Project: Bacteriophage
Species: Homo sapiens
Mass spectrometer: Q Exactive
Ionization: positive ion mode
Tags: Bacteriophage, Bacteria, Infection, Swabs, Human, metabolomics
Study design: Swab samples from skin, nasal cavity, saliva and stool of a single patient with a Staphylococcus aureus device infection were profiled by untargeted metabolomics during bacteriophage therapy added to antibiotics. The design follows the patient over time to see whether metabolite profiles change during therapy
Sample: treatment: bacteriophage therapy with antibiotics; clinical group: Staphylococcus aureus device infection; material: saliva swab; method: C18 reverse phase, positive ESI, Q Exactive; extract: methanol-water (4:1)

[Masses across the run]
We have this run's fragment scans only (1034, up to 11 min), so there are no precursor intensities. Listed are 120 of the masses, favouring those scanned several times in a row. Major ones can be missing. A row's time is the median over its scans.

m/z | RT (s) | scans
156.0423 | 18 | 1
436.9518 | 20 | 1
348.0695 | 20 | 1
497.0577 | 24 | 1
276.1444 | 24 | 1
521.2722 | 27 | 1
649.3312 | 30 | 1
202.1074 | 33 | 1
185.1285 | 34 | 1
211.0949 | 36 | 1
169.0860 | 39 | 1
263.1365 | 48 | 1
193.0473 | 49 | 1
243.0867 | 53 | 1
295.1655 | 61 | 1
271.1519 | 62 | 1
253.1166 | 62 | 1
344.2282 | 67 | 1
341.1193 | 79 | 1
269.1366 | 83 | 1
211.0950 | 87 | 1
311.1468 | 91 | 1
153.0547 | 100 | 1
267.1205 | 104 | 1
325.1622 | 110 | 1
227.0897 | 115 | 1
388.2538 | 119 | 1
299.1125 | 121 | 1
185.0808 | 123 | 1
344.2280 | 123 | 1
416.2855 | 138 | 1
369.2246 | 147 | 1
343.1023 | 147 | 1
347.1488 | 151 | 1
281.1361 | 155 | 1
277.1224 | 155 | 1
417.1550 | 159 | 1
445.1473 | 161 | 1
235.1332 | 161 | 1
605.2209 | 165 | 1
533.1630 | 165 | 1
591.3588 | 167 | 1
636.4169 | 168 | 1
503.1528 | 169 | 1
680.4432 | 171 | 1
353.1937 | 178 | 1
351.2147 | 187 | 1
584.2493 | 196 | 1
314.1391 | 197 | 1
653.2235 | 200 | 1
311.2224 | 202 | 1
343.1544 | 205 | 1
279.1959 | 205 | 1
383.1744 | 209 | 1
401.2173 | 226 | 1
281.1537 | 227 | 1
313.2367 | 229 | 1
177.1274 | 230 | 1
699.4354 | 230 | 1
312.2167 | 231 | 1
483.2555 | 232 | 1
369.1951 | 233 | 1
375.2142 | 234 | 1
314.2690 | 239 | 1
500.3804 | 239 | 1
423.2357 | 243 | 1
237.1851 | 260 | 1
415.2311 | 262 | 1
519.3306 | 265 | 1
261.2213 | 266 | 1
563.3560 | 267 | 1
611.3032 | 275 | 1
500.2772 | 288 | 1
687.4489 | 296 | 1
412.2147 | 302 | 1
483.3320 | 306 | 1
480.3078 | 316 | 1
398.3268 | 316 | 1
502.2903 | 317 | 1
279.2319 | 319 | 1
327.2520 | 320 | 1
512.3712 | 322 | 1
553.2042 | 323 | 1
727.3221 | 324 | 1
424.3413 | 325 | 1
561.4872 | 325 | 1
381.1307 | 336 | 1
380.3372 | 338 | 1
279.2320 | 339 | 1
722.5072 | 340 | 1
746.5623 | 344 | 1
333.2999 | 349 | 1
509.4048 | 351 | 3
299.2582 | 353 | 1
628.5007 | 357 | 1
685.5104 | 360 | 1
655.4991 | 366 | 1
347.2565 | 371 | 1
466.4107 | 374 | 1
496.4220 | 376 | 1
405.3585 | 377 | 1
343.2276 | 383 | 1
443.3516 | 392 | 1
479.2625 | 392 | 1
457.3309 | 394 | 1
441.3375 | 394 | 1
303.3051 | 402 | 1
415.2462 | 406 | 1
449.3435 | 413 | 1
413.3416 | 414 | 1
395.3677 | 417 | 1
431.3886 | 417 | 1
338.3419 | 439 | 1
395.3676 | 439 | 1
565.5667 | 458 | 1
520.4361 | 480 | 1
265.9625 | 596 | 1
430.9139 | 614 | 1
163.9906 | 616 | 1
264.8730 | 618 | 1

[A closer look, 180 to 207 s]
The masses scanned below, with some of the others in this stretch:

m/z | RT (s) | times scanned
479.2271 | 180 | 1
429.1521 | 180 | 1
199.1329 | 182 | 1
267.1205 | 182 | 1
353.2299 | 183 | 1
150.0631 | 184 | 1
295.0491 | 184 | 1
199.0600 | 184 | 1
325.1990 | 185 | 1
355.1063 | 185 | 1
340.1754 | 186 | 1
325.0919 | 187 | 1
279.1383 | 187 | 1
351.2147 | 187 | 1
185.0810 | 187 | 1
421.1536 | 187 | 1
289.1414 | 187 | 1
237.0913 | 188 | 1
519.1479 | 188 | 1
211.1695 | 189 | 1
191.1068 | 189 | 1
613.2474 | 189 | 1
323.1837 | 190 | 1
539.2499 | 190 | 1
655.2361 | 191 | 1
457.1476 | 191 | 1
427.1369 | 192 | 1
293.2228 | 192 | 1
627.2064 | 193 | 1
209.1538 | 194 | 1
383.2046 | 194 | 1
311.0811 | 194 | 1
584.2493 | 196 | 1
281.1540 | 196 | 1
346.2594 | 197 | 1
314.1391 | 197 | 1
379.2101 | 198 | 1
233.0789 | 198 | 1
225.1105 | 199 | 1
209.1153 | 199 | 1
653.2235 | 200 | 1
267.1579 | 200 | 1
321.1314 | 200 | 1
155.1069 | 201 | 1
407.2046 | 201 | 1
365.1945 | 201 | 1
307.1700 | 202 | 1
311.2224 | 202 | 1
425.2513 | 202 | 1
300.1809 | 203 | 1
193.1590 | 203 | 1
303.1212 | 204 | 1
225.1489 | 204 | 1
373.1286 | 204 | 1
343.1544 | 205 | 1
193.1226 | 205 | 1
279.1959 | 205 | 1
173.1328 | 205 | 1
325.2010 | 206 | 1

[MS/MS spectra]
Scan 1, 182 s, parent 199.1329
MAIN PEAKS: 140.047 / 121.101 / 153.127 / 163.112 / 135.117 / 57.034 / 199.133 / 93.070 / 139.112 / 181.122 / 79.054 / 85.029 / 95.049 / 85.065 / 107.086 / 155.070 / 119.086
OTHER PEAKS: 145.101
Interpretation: Likely formula C11H18O3 ([M+H]+, ion C11H19O3+).
Annotated peaks:
  57.034 C3H5O+
  79.054 C6H7+
  85.029 C4H5O2+
  85.065 C5H9O+
  93.070 C7H9+
  95.049 C6H7O+
  107.086 C8H11+ loss of C3H8O3
  119.086 C9H11+
  121.101 C9H13+ loss of C2H6O3
  135.117 C10H15+ loss of CH2O2 + H2O
  139.112 C9H15O+ loss of C2H4O2
  145.101 C11H13+ loss of 3 H2O
  153.127 C10H17O+ loss of CH2O2
  155.070 C8H11O3+ loss of C3H8
  163.112 C11H15O+ loss of 2 H2O
  181.122 C11H17O2+ loss of H2O
  199.133 precursor

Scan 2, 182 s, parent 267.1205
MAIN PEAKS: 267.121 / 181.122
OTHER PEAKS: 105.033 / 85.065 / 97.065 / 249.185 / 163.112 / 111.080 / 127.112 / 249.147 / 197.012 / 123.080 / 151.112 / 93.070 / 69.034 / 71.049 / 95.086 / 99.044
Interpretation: Composition C12H20NaO5+; not identified further. Another ion of the same compound would help confirm this.
Annotated peaks:
  69.034 C4H5O+
  71.049 C4H7O+
  85.065 C5H9O+
  93.070 C7H9+
  95.086 C7H11+
  97.065 C6H9O+
  99.044 C5H7O2+
  105.033 C7H5O+
  111.080 C7H11O+
  123.080 C8H11O+
  127.112 C8H15O+
  151.112 C10H15O+
  163.112 C11H15O+
  181.122 C11H17O2+ loss of CH3NaO3
  267.121 precursor

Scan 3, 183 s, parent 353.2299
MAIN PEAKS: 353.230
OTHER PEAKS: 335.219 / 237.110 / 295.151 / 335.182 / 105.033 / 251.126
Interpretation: Likely formula C18H34O5 ([M+Na]+, ion C18H34NaO5+).
Annotated peaks:
  105.033 C7H5O+
  237.110 C11H18NaO4+
  251.126 C12H20NaO4+
  295.151 C14H24NaO5+ loss of C4H10
  335.219 C18H32NaO4+ loss of H2O
  353.230 precursor

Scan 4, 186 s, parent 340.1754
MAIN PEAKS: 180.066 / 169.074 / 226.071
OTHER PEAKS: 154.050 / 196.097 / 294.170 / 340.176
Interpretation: Likely formula C17H25NO6 ([M+H]+, ion C17H26NO6+).
Annotated peaks:
  154.050 C7H8NO3+
  169.074 C8H11NO3+•
  180.066 C9H10NO3+
  226.071 C10H12NO5+
  340.176 precursor

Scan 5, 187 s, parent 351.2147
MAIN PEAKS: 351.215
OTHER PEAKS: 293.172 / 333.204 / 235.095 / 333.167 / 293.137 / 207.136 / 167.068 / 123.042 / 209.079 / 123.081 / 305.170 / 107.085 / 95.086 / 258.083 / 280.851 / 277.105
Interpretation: Likely formula C18H32O5 ([M+Na]+, ion C18H32NaO5+).
Annotated peaks:
  95.086 C7H11+
  107.085 C8H11+
  123.042 C5H8NaO2+
  123.081 C8H11O+
  167.068 C7H12NaO3+
  207.136 C11H20NaO2+
  209.079 C9H14NaO4+
  235.095 C11H16NaO4+
  293.172 C15H26NaO4+ loss of C3H6O
  333.204 C18H30NaO4+ loss of H2O
  351.215 precursor

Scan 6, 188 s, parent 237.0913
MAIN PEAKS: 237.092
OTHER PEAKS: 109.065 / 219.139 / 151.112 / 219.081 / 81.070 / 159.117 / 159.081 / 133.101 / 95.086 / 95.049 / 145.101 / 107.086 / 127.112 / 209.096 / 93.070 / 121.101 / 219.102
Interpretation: Composition C16H13O2+; not identified further. This scan alone may not settle the call.

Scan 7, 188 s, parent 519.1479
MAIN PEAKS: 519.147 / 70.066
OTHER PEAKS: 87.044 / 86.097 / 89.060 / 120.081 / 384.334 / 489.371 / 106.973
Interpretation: By mass alone: 120.081 C8H10N+, 89.060 C4H9O2+, 87.044 C4H7O2+, 86.097 C5H12N+, 70.066 C4H8N+. Formula candidates: C20H27N2O14+ 0.14. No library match.

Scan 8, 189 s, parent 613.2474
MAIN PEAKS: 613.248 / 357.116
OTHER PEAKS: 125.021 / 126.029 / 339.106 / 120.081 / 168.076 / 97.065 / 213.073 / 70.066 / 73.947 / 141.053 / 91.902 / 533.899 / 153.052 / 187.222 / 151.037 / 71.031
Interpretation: By mass alone: 120.081 C8H10N+, 97.065 C6H9O+, 70.066 C4H8N+. No formula scored well. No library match.

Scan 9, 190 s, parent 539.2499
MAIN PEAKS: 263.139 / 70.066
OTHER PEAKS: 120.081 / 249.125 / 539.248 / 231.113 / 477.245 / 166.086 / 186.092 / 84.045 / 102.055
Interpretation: Likely formula C28H34N4O7 ([M+H]+, ion C28H35N4O7+).
Annotated peaks:
  70.066 C4H8N+
  120.081 C8H10N+
  231.113 C13H15N2O2+
  263.139 C14H19N2O3+
  539.248 precursor
Chance of each structure for C28H34N4O7 [M+H]+:
  NC(CCC(=O)O)C(=O)NC(Cc1ccccc1)C(=O)N1CCCC1C(=O)NC(Cc1ccccc1)C(=O)O (in silico) (0.21)
  none of these (0.79)

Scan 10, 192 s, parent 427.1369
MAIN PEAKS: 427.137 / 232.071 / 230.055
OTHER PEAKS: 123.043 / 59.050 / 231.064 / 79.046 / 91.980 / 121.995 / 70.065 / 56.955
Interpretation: Likely formula C21H24O8 ([M+Na]+, ion C21H24NaO8+).
Annotated peaks:
  59.050 C3H7O+
  123.043 C7H7O2+
  230.055 C11H11NaO4+•
  231.064 C11H12NaO4+
  232.071 C11H13NaO4+•
  427.137 precursor
Chance of each structure for C21H24O8 [M+Na]+:
  armaosigenin, COc1cc(C(O)C(CO)Oc2c(OC)cc(C=CC=O)cc2OC)ccc1O (0.06)
  COC(=O)C=Cc1ccc(OC(CO)C(O)c2ccc(O)c(OC)c2)c(OC)c1 (0.04)
  none of these (0.90)

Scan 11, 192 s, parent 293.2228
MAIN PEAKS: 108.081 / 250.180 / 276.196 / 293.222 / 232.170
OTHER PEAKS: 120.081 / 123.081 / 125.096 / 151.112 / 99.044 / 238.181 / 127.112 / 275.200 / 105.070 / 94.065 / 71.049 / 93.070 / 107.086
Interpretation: C17H29N2O2+ fits the precursor's mass; [M+H]+ of C17H28N2O2. Structure not assigned.
Annotated peaks:
  99.044 C5H7O2+
  105.070 C8H9+
  108.081 C7H10N+
  120.081 C8H10N+
  123.081 C8H11O+
  125.096 C8H13O+
  127.112 C8H15O+
  151.112 C10H15O+
  232.170 C15H22NO+ loss of C2H7NO
  238.181 C14H24NO2+ loss of C3H5N
  250.180 C15H24NO2+ loss of C2H5N
  276.196 C17H26NO2+ loss of NH3
  293.222 precursor

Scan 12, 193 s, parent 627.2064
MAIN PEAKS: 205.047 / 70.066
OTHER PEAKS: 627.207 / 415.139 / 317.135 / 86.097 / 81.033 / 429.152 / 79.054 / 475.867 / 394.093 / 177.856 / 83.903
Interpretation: By mass alone: 86.097 C5H12N+, 81.033 C5H5O+, 79.054 C6H7+, 70.066 C4H8N+. Formula candidates: C31H32N4NaO9+ 0.09. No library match.

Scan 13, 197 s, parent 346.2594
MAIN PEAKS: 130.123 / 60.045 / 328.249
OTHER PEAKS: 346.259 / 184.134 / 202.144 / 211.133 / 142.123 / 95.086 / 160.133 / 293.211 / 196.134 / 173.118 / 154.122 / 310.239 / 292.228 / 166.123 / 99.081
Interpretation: Best ion formula, uncertain: C18H36NO5+. Another ion of the same compound would help confirm this.
Annotated peaks:
  95.086 C7H11+
  99.081 C6H11O+
  154.122 C9H16NO+
  160.133 C8H18NO2+
  166.123 C10H16NO+
  173.118 C9H17O3+
  184.134 C10H18NO2+
  202.144 C10H20NO3+
  292.228 C18H30NO2+ loss of 3 H2O
  293.211 C18H29O3+ loss of 2 H2O + NH3
  310.239 C18H32NO3+ loss of 2 H2O
  328.249 C18H34NO4+ loss of H2O
  346.259 precursor

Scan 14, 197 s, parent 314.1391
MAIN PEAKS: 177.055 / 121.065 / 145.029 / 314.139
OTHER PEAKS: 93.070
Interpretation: feruloyltyramine, C18H19NO4, [M+H]+, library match (level 2). SMILES COc1cc(C=CC(=O)NCCc2ccc(O)cc2)ccc1O.
Annotated peaks:
  93.070 C7H9+
  121.065 C8H9O+
  145.029 C9H5O2+
  177.055 C10H9O3+ feruloyl acylium
  314.139 precursor

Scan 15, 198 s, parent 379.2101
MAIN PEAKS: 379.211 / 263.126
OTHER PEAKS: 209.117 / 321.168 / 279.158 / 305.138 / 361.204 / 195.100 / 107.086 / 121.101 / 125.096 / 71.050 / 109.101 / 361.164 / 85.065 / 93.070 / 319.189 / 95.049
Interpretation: By mass alone: 125.096 C8H13O+, 121.101 C9H13+, 109.101 C8H13+, 107.086 C8H11+, 95.049 C6H7O+, 93.070 C7H9+, 85.065 C5H9O+, 71.050 C4H7O+. No formula scored well. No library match.

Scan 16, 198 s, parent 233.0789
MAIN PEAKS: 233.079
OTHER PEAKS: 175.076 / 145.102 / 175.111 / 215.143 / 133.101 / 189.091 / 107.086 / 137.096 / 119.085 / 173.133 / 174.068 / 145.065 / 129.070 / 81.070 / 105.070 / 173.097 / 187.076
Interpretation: Best ion formula, uncertain: C11H14NaO4+. This scan alone may not settle the call.
Annotated peaks:
  81.070 C6H9+
  105.070 C8H9+
  107.086 C8H11+
  119.085 C9H11+
  129.070 C10H9+
  137.096 C9H13O+ loss of C2HNaO3
  145.065 C10H9O+
  174.068 C11H10O2+•
  175.076 C11H11O2+
  233.079 precursor

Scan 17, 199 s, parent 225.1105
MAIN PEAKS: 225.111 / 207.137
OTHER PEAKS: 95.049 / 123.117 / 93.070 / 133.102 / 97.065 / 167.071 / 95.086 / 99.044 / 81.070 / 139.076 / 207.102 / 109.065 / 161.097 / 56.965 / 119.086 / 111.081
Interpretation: Likely formula C10H18O4 ([M+Na]+, ion C10H18NaO4+).
Annotated peaks:
  81.070 C6H9+
  93.070 C7H9+
  95.049 C6H7O+
  95.086 C7H11+
  97.065 C6H9O+
  99.044 C5H7O2+
  109.065 C7H9O+
  111.081 C7H11O+
  119.086 C9H11+
  123.117 C9H15+
  133.102 C10H13+
  139.076 C8H11O2+
  225.111 precursor
Chance of each structure for C10H18O4 [M+Na]+:
  Sebacic acid, O=C(O)CCCCCCCCC(=O)O (0.11)
  none of these (0.89)

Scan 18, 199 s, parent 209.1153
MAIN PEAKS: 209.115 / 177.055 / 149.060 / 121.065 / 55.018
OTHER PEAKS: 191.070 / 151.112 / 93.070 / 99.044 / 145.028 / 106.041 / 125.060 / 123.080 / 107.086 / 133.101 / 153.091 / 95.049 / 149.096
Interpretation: Best ion formula, uncertain: C10H18NaO3+. This spectrum alone may not be enough to confirm it.
Annotated peaks:
  55.018 C3H3O+
  93.070 C7H9+
  95.049 C6H7O+
  99.044 C5H7O2+
  107.086 C8H11+
  121.065 C8H9O+
  123.080 C8H11O+
  125.060 C7H9O2+
  133.101 C10H13+
  149.096 C10H13O+
  151.112 C10H15O+
  153.091 C9H13O2+
  209.115 precursor

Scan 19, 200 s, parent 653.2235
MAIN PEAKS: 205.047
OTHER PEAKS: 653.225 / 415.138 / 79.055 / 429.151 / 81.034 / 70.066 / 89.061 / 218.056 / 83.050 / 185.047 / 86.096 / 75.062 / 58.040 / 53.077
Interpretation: By mass alone: 83.050 C5H7O+, 81.034 C5H5O+, 79.055 C6H7+, 70.066 C4H8N+. No formula scored well. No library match.

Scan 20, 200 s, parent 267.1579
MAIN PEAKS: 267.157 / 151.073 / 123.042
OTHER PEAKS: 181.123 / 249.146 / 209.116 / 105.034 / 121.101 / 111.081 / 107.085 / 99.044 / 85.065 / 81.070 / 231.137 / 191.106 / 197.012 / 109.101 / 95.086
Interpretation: Losses from the precursor: H2O to 249.146, 2 H2O to 231.137, C6H10O4 to 121.101. By mass alone: 121.101 C9H13+, 111.081 C7H11O+, 109.101 C8H13+, 107.085 C8H11+, 99.044 C5H7O2+, 95.086 C7H11+, 85.065 C5H9O+, 81.070 C6H9+. No formula scored well. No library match.

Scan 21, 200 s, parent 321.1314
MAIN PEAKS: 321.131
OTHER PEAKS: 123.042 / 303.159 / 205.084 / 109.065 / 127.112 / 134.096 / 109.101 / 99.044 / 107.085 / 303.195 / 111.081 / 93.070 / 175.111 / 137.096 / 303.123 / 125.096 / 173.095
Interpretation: Best ion formula, uncertain: C15H22NaO6+.
Annotated peaks:
  93.070 C7H9+
  99.044 C5H7O2+
  107.085 C8H11+
  109.065 C7H9O+
  109.101 C8H13+
  111.081 C7H11O+
  123.042 C5H8NaO2+
  125.096 C8H13O+
  127.112 C8H15O+
  137.096 C9H13O+
  173.095 C10H14NaO+
  175.111 C12H15O+
  205.084 C10H14NaO3+
  321.131 precursor

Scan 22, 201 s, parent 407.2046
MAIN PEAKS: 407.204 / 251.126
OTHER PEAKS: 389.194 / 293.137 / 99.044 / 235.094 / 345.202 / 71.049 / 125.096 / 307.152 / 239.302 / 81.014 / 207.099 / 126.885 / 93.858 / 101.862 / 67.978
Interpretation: Best ion formula, uncertain: C20H32NaO7+.
Annotated peaks:
  71.049 C4H7O+
  99.044 C5H7O2+
  125.096 C8H13O+
  207.099 C10H16NaO3+
  235.094 C11H16NaO4+
  251.126 C12H20NaO4+
  293.137 C14H22NaO5+
  307.152 C15H24NaO5+
  389.194 C20H30NaO6+ loss of H2O
  407.204 precursor

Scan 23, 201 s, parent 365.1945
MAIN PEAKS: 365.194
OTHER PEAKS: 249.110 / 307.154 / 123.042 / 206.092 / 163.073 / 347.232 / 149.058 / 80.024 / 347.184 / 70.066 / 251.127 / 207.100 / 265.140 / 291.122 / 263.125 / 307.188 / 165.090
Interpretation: Losses from the precursor: H2O to 347.184. By mass alone: 70.066 C4H8N+. No formula scored well. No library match.

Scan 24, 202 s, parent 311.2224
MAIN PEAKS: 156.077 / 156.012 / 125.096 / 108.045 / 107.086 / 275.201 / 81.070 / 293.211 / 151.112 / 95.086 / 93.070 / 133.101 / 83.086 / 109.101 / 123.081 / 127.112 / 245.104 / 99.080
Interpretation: Composition C18H31O4+; not identified further.
Annotated peaks:
  81.070 C6H9+
  83.086 C6H11+
  93.070 C7H9+
  95.086 C7H11+
  99.080 C6H11O+
  107.086 C8H11+
  109.101 C8H13+
  123.081 C8H11O+
  125.096 C8H13O+
  127.112 C8H15O+
  133.101 C10H13+
  151.112 C10H15O+
  275.201 C18H27O2+ loss of 2 H2O
  293.211 C18H29O3+ loss of H2O

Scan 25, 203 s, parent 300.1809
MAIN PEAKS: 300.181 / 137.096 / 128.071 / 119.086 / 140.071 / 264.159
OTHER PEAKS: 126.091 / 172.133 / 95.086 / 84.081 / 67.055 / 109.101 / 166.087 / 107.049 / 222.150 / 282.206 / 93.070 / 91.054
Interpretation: Composition C15H26NO5+; not identified further.
Annotated peaks:
  67.055 C5H7+
  84.081 C5H10N+
  91.054 C7H7+
  93.070 C7H9+
  95.086 C7H11+
  107.049 C7H7O+
  109.101 C8H13+
  119.086 C9H11+
  126.091 C7H12NO+
  128.071 C6H10NO2+
  137.096 C9H13O+
  140.071 C7H10NO2+
  166.087 C9H12NO2+
  172.133 C9H18NO2+
  222.150 C13H20NO2+ loss of C2H6O3
  264.159 C15H22NO3+ loss of 2 H2O
  300.181 precursor

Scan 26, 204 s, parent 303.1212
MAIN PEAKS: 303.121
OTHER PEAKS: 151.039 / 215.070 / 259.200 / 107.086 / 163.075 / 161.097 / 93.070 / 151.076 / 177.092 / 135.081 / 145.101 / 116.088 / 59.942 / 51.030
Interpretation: Best ion formula, uncertain: C15H20NaO5+. This scan alone may not settle the call.
Annotated peaks:
  93.070 C7H9+
  107.086 C8H11+
  135.081 C9H11O+
  145.101 C11H13+
  151.039 C8H7O3+
  151.076 C9H11O2+
  161.097 C11H13O+
  163.075 C10H11O2+
  215.070 C13H11O3+
  303.121 precursor

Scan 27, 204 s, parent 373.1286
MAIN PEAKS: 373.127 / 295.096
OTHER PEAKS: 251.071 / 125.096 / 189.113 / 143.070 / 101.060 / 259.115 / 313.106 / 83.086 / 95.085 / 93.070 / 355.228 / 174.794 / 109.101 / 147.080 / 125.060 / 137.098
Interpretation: Likely formula C20H20O7 ([M+H]+, ion C20H21O7+). This scan alone may not settle the call.
Annotated peaks:
  83.086 C6H11+
  93.070 C7H9+
  95.085 C7H11+
  101.060 C5H9O2+
  109.101 C8H13+
  125.060 C7H9O2+
  125.096 C8H13O+
  143.070 C7H11O3+
  147.080 C10H11O+
  251.071 C16H11O3+
  295.096 C18H15O4+ loss of C2H6O3
  373.127 precursor

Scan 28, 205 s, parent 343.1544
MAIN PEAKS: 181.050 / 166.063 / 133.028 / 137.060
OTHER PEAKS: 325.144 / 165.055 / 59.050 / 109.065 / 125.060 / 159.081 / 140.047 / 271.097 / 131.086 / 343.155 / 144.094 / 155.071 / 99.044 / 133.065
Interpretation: Composition C20H23O5+; not identified further.
Annotated peaks:
  59.050 C3H7O+
  99.044 C5H7O2+
  109.065 C7H9O+
  125.060 C7H9O2+
  131.086 C10H11+
  133.028 C8H5O2+
  133.065 C9H9O+
  137.060 C8H9O2+
  155.071 C8H11O3+
  159.081 C11H11O+
  165.055 C9H9O3+
  166.063 C9H10O3+•
  181.050 C9H9O4+
  271.097 C16H15O4+ loss of C4H8O
  325.144 C20H21O4+ loss of H2O
  343.155 precursor

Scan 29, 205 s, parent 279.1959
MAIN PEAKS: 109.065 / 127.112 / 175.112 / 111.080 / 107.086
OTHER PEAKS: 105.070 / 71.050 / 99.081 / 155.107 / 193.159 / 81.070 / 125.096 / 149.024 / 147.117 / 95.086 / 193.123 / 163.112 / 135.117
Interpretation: Composition C17H27O3+; not identified further.
Annotated peaks:
  71.050 C4H7O+
  81.070 C6H9+
  95.086 C7H11+
  99.081 C6H11O+
  105.070 C8H9+
  107.086 C8H11+
  109.065 C7H9O+
  111.080 C7H11O+
  125.096 C8H13O+
  127.112 C8H15O+
  135.117 C10H15+
  147.117 C11H15+
  155.107 C9H15O2+
  163.112 C11H15O+
  175.112 C12H15O+
  193.123 C12H17O2+ loss of C5H10O
  193.159 C13H21O+ loss of C4H6O2

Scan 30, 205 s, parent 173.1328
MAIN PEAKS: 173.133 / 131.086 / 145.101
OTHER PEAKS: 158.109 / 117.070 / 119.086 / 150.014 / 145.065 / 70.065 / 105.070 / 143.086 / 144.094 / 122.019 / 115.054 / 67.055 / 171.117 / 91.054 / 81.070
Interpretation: Composition C13H17+; not identified further. May be an in-source fragment.
Annotated peaks:
  67.055 C5H7+
  81.070 C6H9+ loss of C7H8
  91.054 C7H7+ loss of C6H10
  105.070 C8H9+ loss of C5H8
  115.054 C9H7+ loss of C4H10
  117.070 C9H9+ loss of C4H8
  119.086 C9H11+ loss of C4H6
  131.086 C10H11+ loss of C3H6
  143.086 C11H11+ loss of C2H6
  145.101 C11H13+ loss of C2H4
  158.109 C12H14+•
  173.133 precursor

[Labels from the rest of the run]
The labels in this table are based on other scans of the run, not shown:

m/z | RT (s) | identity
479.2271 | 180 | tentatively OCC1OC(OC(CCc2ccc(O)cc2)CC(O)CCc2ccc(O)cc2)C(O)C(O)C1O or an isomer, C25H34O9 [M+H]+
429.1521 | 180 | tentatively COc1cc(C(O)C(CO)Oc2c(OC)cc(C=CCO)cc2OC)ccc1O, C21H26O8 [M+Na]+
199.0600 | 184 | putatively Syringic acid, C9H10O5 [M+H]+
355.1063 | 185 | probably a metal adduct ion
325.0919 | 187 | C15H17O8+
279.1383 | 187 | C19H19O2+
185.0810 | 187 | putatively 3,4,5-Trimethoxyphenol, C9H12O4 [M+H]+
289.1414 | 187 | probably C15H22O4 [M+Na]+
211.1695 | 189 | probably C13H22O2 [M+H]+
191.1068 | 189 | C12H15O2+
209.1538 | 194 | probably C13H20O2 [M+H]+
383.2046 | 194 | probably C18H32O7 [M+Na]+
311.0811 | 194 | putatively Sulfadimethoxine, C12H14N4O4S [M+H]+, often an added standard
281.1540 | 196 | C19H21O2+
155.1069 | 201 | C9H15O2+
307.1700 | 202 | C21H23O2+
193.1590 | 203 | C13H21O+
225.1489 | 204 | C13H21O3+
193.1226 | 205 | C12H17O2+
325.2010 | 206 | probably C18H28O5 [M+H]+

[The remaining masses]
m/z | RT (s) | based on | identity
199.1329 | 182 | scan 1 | probably C11H18O3 [M+H]+
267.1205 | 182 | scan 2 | probably C12H20NaO5+
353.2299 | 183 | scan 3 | probably C18H34O5 [M+Na]+
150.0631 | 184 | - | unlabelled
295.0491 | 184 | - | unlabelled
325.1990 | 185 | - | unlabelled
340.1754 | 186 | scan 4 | probably C17H25NO6 [M+H]+
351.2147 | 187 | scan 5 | probably C18H32O5 [M+Na]+
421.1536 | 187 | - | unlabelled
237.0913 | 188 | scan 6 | probably C16H13O2+
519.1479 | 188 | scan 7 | unlabelled
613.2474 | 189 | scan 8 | unlabelled
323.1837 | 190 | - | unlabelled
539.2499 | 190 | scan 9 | probably C28H34N4O7 [M+H]+
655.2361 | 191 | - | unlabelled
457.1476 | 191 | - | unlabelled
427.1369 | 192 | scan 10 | probably C21H24O8 [M+Na]+
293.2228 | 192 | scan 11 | probably C17H28N2O2 [M+H]+
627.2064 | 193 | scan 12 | unlabelled
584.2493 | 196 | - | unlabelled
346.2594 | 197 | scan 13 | tentatively C18H36NO5+
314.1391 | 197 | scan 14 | putatively feruloyltyramine, C18H19NO4 [M+H]+
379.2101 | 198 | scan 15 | unlabelled
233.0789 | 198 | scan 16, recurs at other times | tentatively C11H14NaO4+ (perhaps background, or a peak's tail)
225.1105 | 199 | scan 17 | probably C10H18O4 [M+Na]+
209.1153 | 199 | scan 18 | tentatively C10H18NaO3+
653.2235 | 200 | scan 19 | unlabelled
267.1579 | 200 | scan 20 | unlabelled
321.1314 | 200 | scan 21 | tentatively C15H22NaO6+
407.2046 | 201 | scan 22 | tentatively C20H32NaO7+
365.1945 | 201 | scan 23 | unlabelled
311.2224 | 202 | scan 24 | C18H31O4+
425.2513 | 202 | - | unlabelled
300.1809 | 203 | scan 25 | C15H26NO5+
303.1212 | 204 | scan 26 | tentatively C15H20NaO5+
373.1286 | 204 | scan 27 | probably C20H20O7 [M+H]+
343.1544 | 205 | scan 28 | C20H23O5+
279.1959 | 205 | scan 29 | C17H27O3+
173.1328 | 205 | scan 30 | C13H17+